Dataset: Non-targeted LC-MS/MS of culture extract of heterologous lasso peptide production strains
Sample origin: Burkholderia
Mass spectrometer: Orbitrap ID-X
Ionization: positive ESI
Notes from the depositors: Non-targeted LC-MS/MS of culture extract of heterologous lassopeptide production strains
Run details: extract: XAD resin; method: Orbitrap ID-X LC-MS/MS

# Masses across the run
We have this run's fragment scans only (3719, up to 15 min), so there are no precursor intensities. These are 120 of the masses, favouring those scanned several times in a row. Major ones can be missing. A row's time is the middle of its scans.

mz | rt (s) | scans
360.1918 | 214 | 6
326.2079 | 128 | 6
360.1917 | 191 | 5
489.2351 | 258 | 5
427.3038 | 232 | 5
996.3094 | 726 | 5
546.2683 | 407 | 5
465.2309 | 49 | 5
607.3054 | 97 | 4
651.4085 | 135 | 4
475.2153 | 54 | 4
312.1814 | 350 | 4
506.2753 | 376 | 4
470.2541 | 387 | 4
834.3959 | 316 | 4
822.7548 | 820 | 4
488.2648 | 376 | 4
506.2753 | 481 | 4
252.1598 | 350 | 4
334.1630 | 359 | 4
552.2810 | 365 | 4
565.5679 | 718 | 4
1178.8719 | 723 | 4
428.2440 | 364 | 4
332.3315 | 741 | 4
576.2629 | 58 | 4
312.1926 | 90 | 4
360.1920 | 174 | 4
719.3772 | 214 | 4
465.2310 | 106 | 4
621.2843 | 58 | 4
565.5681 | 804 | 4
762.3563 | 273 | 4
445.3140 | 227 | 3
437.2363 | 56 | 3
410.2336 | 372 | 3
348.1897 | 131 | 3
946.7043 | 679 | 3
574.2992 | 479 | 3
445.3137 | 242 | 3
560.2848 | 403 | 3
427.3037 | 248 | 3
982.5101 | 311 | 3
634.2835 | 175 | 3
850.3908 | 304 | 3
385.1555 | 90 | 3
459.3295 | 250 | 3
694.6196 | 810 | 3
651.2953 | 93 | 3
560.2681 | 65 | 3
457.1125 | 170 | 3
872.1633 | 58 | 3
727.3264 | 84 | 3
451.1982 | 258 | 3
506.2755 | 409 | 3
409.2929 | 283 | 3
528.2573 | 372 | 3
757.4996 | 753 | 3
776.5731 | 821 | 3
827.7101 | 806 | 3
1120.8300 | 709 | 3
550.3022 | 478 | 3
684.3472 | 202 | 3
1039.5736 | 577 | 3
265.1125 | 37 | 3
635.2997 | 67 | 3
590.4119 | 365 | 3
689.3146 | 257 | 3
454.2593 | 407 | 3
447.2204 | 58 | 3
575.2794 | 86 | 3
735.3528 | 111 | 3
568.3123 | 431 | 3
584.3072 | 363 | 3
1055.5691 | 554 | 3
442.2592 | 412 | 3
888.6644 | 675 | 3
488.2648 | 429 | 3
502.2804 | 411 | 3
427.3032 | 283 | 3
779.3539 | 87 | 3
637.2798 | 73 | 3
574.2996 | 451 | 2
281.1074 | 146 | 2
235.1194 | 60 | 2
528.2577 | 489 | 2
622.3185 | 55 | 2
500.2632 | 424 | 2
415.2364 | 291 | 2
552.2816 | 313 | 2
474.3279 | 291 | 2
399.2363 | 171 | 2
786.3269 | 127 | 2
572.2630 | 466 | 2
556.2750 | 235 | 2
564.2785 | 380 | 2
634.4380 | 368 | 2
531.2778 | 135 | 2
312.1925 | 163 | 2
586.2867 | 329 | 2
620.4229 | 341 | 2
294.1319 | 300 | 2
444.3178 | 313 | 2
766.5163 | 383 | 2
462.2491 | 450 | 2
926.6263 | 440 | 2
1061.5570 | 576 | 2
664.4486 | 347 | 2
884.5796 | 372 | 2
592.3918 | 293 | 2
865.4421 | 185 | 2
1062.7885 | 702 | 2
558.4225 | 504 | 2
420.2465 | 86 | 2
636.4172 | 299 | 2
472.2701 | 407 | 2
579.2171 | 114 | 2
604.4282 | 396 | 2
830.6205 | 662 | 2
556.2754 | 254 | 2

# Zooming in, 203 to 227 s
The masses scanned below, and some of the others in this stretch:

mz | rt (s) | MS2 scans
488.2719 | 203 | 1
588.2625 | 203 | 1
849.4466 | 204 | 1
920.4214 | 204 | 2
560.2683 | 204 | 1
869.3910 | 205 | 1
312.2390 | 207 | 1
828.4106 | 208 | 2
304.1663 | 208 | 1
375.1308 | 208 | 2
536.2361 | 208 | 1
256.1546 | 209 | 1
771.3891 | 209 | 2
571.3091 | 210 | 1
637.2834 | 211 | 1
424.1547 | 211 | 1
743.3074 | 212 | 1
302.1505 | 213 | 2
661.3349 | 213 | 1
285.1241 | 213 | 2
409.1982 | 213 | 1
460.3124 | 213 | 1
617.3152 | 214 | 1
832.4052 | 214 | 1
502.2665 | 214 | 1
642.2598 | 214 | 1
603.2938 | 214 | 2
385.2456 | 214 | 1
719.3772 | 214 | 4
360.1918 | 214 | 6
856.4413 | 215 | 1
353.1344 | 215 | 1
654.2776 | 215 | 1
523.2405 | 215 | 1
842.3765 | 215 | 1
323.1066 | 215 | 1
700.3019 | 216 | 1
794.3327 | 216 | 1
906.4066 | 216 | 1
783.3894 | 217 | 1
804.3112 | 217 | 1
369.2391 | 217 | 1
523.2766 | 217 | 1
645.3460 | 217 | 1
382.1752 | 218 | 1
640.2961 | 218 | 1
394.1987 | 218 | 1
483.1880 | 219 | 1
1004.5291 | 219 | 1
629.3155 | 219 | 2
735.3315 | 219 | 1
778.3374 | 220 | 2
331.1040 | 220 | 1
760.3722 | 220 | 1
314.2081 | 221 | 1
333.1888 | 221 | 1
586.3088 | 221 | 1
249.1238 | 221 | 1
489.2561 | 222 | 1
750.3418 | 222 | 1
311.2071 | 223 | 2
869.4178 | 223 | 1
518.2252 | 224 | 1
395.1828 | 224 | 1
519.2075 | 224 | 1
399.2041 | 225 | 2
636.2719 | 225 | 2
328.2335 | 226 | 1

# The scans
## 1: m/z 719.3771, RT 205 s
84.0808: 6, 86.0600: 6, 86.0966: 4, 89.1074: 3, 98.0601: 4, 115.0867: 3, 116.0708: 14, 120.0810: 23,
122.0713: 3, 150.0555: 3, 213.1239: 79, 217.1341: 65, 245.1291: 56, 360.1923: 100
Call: Ion formula C38H51N6O8+; adduct and structure open. Confidence 0.98.

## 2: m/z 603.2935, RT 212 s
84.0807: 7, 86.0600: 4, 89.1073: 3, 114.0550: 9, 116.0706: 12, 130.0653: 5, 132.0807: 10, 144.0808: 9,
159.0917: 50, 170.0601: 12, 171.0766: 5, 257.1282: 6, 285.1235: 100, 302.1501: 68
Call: Possibly a dimer of the ion at 302.1501. Formula candidates: C31H43N2O10+, score 0.09. Small ions: 159.0917 C10H11N2+, 144.0808 C10H10N+, 132.0807 C9H10N+, 116.0706 C5H10NO2+, 114.0550 C5H8NO2+.

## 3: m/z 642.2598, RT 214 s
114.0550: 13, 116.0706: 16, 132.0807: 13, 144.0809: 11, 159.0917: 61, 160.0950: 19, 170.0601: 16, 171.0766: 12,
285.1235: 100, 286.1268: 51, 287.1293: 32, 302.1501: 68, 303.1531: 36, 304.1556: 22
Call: Small ions: 171.0766 C7H11N2O3+, 159.0917 C10H11N2+, 132.0807 C9H10N+, 116.0706 C5H10NO2+, 114.0550 C5H8NO2+.

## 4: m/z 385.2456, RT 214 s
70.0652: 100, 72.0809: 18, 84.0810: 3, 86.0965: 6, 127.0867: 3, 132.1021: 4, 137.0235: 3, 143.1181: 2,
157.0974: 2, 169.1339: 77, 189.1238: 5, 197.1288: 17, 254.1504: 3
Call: Ion C18H33N4O5+, likely [M+H]+ of C18H32N4O5; structure open. Confidence 1.00.

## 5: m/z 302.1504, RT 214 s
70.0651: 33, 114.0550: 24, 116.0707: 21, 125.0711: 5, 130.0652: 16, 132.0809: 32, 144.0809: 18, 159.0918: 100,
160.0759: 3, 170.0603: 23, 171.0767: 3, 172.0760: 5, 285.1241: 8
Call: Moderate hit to trp-pro, NC(Cc1c[nH]c2ccccc12)C(=O)N1CCCC1C(=O)O; C16H19N3O3 as [M+H]+. The formula is firmer than the structure.

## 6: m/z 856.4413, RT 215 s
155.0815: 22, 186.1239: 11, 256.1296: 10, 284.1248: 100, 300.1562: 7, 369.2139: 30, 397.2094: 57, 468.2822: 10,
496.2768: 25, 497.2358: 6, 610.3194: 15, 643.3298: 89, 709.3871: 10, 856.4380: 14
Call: Fragments: 643.3298 C28H47N6O11+, 155.0815 C7H11N2O2+. Ion C37H62N9O14+, likely [M+H]+ of C37H61N9O14; structure open. Confidence 0.82.
Ranked candidates for C37H61N9O14 [M+H]+: 0.07 CCC(C)C(NC(=O)C(CCC(=O)O)NC(=O)CNC(=O)C1CCCN1C(=O)C(NC(=O)C(N)CC(N)=O)C(C)C)C(=O)NC(C(=O)NC(CCC(=O)O)C(=O)O)C(C)C (in silico); 0.04 CC(C)CC(NC(=O)C(CCC(=O)O)NC(=O)CNC(=O)C1CCCN1C(=O)C(NC(=O)C(N)CC(N)=O)C(C)C)C(=O)NC(C(=O)NC(CCC(=O)O)C(=O)O)C(C)C (in silico); 0.89 something else

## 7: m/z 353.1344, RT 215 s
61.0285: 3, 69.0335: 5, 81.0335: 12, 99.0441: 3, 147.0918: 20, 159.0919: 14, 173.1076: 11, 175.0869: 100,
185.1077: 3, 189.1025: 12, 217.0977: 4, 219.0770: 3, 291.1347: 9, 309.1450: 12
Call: Likely Cc1cc2nc(C(=O)O)c(=O)n(CC(O)C(O)C(O)CO)c2cc1C (C16H20N2O7, [M+H]+). Confidence 0.73.
Ranked candidates for C16H20N2O7 [M+H]+: 0.73 Cc1cc2nc(C(=O)O)c(=O)n(CC(O)C(O)C(O)CO)c2cc1C; 0.03 Cc1cc2[nH]c(=O)c(C(=O)O)nc2c(CC(O)C(O)C(O)CO)c1C; 0.24 something else

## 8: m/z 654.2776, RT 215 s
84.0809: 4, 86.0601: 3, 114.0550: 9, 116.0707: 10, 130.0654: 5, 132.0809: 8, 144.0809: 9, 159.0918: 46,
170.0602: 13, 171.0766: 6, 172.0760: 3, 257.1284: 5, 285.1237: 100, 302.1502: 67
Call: Small ions: 159.0918 C10H11N2+, 144.0809 C10H10N+, 132.0809 C9H10N+, 116.0707 C5H10NO2+, 114.0550 C5H8NO2+.

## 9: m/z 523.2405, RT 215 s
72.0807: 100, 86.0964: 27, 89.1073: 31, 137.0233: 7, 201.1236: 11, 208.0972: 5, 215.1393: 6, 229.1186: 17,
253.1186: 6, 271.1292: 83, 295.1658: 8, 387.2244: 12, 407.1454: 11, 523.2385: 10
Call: Best ion formula, uncertain: C24H35N4O9+. Confidence 0.57.

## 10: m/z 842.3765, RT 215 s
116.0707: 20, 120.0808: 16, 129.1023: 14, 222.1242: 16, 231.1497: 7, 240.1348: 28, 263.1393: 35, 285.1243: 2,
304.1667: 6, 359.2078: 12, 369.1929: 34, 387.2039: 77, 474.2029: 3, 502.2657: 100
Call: Small ions: 129.1023 C6H13N2O+, 120.0808 C8H10N+, 116.0707 C5H10NO2+.

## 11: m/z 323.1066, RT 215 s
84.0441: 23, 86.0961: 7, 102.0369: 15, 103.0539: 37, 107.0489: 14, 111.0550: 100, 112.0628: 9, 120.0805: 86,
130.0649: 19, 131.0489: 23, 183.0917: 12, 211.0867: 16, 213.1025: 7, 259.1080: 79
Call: Best ion formula, uncertain: C15H19N2O4S+. Confidence 0.72.

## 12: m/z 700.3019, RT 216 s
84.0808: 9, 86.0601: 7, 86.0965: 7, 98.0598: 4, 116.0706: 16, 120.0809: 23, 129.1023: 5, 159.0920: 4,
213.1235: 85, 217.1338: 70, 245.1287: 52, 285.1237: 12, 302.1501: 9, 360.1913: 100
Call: Small ions: 120.0809 C8H10N+, 116.0706 C5H10NO2+, 86.0965 C5H12N+, 86.0601 C4H8NO+, 84.0808 C5H10N+.

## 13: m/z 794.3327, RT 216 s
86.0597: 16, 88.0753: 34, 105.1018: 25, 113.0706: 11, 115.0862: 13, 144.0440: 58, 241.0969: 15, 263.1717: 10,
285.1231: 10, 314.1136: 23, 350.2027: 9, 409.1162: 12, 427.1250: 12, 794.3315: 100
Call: Small ions: 115.0862 C5H11N2O+, 113.0706 C5H9N2O+, 105.1018 C4H13N2O+, 88.0753 C4H10NO+, 86.0597 C4H8NO+.

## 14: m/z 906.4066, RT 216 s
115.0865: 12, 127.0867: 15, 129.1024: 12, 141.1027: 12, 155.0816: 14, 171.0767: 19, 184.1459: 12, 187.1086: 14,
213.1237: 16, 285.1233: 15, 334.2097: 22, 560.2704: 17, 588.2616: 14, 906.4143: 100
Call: Small ions: 171.0767 C7H11N2O3+, 155.0816 C7H11N2O2+, 141.1027 C7H13N2O+, 129.1024 C6H13N2O+, 127.0867 C6H11N2O+.

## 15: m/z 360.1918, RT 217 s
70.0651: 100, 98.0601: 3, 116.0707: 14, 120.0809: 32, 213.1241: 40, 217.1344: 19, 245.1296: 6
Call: Likely Phe-Pro-Pro, NC(Cc1ccccc1)C(=O)N1CCCC1C(=O)N1CCCC1C(=O)O or a close isomer (C19H25N3O4, [M+H]+). Confidence 0.73.

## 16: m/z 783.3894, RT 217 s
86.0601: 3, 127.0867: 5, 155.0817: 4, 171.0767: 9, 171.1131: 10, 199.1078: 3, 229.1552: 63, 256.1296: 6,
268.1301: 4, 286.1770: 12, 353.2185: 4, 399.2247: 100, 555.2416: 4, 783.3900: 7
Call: Small ions: 171.1131 C8H15N2O2+, 171.0767 C7H11N2O3+.

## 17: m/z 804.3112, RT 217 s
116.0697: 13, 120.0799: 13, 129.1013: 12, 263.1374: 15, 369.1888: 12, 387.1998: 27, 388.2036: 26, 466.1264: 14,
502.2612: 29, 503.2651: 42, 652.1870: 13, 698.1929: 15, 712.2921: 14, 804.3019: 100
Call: No confident match or formula.

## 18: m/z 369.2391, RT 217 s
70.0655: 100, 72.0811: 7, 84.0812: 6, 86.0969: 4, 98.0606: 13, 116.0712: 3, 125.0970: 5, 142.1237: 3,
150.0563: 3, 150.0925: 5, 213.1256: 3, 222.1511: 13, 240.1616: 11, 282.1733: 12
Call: Assigned product ions: 125.0970 C8H13O+, 98.0606 C5H8NO+, 86.0969 C5H12N+, 84.0812 C5H10N+, 72.0811 C4H10N+, 70.0655 C4H8N+. Ion C19H33N2O5+, likely [M+H]+ of C19H32N2O5; structure open. Confidence 0.79. Likely class: Carboxylic acids and derivatives.

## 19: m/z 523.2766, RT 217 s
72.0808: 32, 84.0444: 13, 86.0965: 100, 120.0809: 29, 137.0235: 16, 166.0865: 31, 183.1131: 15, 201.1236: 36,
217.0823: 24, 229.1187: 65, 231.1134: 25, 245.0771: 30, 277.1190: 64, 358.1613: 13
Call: Ion C25H39N4O8+, likely [M+H]+ of C25H38N4O8; structure open. Confidence 0.79.
Ranked candidates for C25H38N4O8 [M+H]+: 0.05 CC(C)CC(NC(=O)C(NC(=O)C(N)CCC(=O)O)C(C)C)C(=O)NC(Cc1ccc(O)cc1)C(=O)O (in silico); 0.05 CCC(C)C(NC(=O)C(NC(=O)C(N)CCC(=O)O)C(C)C)C(=O)NC(Cc1ccc(O)cc1)C(=O)O (in silico); 0.90 something else

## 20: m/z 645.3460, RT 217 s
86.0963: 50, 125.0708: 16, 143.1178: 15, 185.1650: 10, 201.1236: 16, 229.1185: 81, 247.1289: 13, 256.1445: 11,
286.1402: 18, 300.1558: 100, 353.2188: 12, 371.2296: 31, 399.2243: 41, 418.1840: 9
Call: Formula candidates: C28H49N6O11+, score 0.13. Small ions: 143.1178 C7H15N2O+, 125.0708 C6H9N2O+, 86.0963 C5H12N+.

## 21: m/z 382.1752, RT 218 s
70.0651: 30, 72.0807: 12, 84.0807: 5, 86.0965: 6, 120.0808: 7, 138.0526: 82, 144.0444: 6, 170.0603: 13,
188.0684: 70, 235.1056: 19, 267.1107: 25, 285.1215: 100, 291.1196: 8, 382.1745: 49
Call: Comes out with scan 15, and the two masses fit one molecule, C19H25N3O4, as [M+H]+ there and [M+Na]+ here. Likely Phe-Pro-Pro, NC(Cc1ccccc1)C(=O)N1CCCC1C(=O)N1CCCC1C(=O)O or a close isomer (C19H25N3O4, [M+Na]+). Confidence 0.74.

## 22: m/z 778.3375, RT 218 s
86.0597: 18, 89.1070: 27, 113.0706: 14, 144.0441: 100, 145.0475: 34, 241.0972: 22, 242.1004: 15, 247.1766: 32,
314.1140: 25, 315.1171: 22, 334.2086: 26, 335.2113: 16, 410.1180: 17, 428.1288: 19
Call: Small ions: 113.0706 C5H9N2O+, 89.1070 C4H13N2+, 86.0597 C4H8NO+.

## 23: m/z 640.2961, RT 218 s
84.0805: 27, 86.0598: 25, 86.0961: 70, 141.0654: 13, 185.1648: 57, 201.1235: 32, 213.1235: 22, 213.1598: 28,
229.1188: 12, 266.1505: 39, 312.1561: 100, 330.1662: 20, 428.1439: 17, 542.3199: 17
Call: Ion C25H47N5O12P+, likely [M+H]+ of C25H46N5O12P; structure open. Confidence 0.89.

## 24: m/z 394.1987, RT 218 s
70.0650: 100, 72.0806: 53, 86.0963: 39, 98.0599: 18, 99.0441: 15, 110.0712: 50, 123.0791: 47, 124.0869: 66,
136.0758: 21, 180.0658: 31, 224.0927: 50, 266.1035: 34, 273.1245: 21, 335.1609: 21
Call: Best ion formula, uncertain: C19H28N3O6+. This scan alone may not settle the call. Confidence 0.72.
Ranked candidates for C19H27N3O6 [M+H]+: 0.43 Val-Glu-Phe, CC(C)C(N)C(=O)NC(CCC(=O)O)C(=O)NC(Cc1ccccc1)C(=O)O; 0.57 something else

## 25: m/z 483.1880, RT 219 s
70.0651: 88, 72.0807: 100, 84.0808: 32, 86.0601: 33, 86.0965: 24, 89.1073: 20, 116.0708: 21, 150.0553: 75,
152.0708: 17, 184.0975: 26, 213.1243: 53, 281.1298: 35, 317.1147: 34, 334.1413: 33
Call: Formula candidates: C24H27N4O7+, score 0.11. Small ions: 86.0965 C5H12N+, 86.0601 C4H8NO+, 84.0808 C5H10N+, 72.0807 C4H10N+, 70.0651 C4H8N+.

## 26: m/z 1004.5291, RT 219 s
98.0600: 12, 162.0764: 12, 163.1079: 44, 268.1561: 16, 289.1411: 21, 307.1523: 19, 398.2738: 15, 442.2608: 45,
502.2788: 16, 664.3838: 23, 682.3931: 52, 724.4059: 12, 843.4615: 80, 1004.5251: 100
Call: Small ions: 163.1079 C6H15N2O3+, 162.0764 C6H12NO4+, 98.0600 C5H8NO+.

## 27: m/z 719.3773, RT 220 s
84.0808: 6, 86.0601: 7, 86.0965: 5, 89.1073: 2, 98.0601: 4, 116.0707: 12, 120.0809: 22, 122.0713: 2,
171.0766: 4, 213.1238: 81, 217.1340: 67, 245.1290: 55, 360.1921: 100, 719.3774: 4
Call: Elutes with scan 15, and the two masses fit one molecule, C19H25N3O4, as [M+H]+ there and [2M+H]+ here. That would make the ion C38H51N6O8+.

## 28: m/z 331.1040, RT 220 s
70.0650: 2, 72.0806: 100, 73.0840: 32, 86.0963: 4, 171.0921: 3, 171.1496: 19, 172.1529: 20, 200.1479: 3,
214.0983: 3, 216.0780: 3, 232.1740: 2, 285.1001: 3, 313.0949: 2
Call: Small ions: 171.1496 C9H19N2O+, 72.0806 C4H10N+.

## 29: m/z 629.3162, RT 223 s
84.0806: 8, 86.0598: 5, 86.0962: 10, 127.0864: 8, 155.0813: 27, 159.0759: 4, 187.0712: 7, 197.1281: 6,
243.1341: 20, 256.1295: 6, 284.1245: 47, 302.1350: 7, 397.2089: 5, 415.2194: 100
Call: Ion C27H45N6O11+, likely [M+H]+ of C27H44N6O11; structure open. Confidence 0.91.

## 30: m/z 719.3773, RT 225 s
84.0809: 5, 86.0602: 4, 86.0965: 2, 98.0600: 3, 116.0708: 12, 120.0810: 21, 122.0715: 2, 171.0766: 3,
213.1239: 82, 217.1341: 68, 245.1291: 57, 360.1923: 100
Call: Elutes with scan 15, and the two masses fit one molecule, C19H25N3O4, as [M+H]+ there and [2M+H]+ here. The ion is then C38H51N6O8+.

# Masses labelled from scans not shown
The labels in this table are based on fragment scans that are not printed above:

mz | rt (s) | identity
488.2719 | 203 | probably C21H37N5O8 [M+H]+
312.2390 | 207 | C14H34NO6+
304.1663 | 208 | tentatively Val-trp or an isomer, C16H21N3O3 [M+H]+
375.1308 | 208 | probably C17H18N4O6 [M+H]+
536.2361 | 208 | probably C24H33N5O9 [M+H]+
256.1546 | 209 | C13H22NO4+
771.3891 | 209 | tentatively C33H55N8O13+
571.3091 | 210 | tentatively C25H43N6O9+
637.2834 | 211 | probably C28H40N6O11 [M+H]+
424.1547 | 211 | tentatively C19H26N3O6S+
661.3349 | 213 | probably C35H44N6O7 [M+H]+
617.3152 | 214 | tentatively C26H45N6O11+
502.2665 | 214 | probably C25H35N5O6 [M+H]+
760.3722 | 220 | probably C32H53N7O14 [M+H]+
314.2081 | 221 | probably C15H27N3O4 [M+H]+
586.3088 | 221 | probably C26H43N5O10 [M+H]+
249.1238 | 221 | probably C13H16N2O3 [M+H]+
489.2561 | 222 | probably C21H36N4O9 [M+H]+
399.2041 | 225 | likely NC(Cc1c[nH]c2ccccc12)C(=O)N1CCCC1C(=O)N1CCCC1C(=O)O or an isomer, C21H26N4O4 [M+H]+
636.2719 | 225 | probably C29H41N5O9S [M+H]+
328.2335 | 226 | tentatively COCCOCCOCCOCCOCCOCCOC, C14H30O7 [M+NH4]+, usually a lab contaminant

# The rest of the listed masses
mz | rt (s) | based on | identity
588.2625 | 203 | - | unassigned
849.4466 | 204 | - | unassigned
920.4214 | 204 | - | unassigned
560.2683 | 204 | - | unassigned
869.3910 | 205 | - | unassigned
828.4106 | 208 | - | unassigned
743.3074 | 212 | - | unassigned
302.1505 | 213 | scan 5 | tentatively trp-pro or an isomer, C16H19N3O3 [M+H]+
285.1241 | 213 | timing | probably [M+H-NH3]+ of the molecule that gives 302.1505 (tentatively trp-pro or an isomer)
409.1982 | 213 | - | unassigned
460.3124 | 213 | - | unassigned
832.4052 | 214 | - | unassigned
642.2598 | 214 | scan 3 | unassigned
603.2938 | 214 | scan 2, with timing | probably [2M+H]+ of the molecule that gives 302.1505 (tentatively trp-pro or an isomer)
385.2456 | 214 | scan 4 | probably C18H32N4O5 [M+H]+
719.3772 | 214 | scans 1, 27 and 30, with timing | probably [2M+H]+ of the molecule that gives 360.1918 (likely Phe-Pro-Pro or an isomer)
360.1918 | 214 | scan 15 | likely Phe-Pro-Pro or an isomer, C19H25N3O4 [M+H]+
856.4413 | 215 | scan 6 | probably C37H61N9O14 [M+H]+
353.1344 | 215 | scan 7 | likely Cc1cc2nc(C(=O)O)c(=O)n(CC(O)C(O)C(O)CO)c2cc1C, C16H20N2O7 [M+H]+
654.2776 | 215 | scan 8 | unassigned
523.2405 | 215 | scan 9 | tentatively C24H35N4O9+
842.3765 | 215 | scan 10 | unassigned
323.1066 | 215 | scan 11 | tentatively C15H19N2O4S+
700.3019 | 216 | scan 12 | unassigned
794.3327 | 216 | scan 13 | unassigned
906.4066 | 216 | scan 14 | unassigned
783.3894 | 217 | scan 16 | unassigned
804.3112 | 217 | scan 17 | unassigned
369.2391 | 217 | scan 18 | probably C19H32N2O5 [M+H]+
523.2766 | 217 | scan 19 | probably C25H38N4O8 [M+H]+
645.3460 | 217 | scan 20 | unassigned
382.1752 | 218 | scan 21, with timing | probably [M+Na]+ of the molecule that gives 360.1918 (likely Phe-Pro-Pro or an isomer)
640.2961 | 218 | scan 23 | probably C25H46N5O12P [M+H]+
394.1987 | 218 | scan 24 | tentatively C19H28N3O6+
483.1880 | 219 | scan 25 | unassigned
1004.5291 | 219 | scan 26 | unassigned
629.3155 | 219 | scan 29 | probably C27H44N6O11 [M+H]+
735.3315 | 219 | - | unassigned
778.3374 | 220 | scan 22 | unassigned
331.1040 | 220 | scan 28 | unassigned
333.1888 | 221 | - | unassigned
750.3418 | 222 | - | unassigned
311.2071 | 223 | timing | probably [M+H]+ of the molecule that gives 328.2335 (tentatively COCCOCCOCCOCCOCCOCCOC), usually a lab contaminant
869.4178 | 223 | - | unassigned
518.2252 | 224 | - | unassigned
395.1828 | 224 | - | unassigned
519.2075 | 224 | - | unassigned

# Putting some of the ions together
- At 213 s, 3 masses probably come from one molecule, tentatively trp-pro or an isomer (C16H19N3O3): 302.1505 [M+H]+, 603.2938 [2M+H]+ and 285.1241 [M+H-NH3]+.
- At 214 s, 3 masses probably come from one molecule, likely Phe-Pro-Pro or an isomer (C19H25N3O4): 360.1918 [M+H]+, 382.1752 [M+Na]+ and 719.3772 [2M+H]+.
- At 226 s, 2 masses probably come from one molecule, tentatively COCCOCCOCCOCCOCCOCCOC (C14H30O7), usually a lab contaminant: 328.2335 [M+NH4]+ and 311.2071 [M+H]+.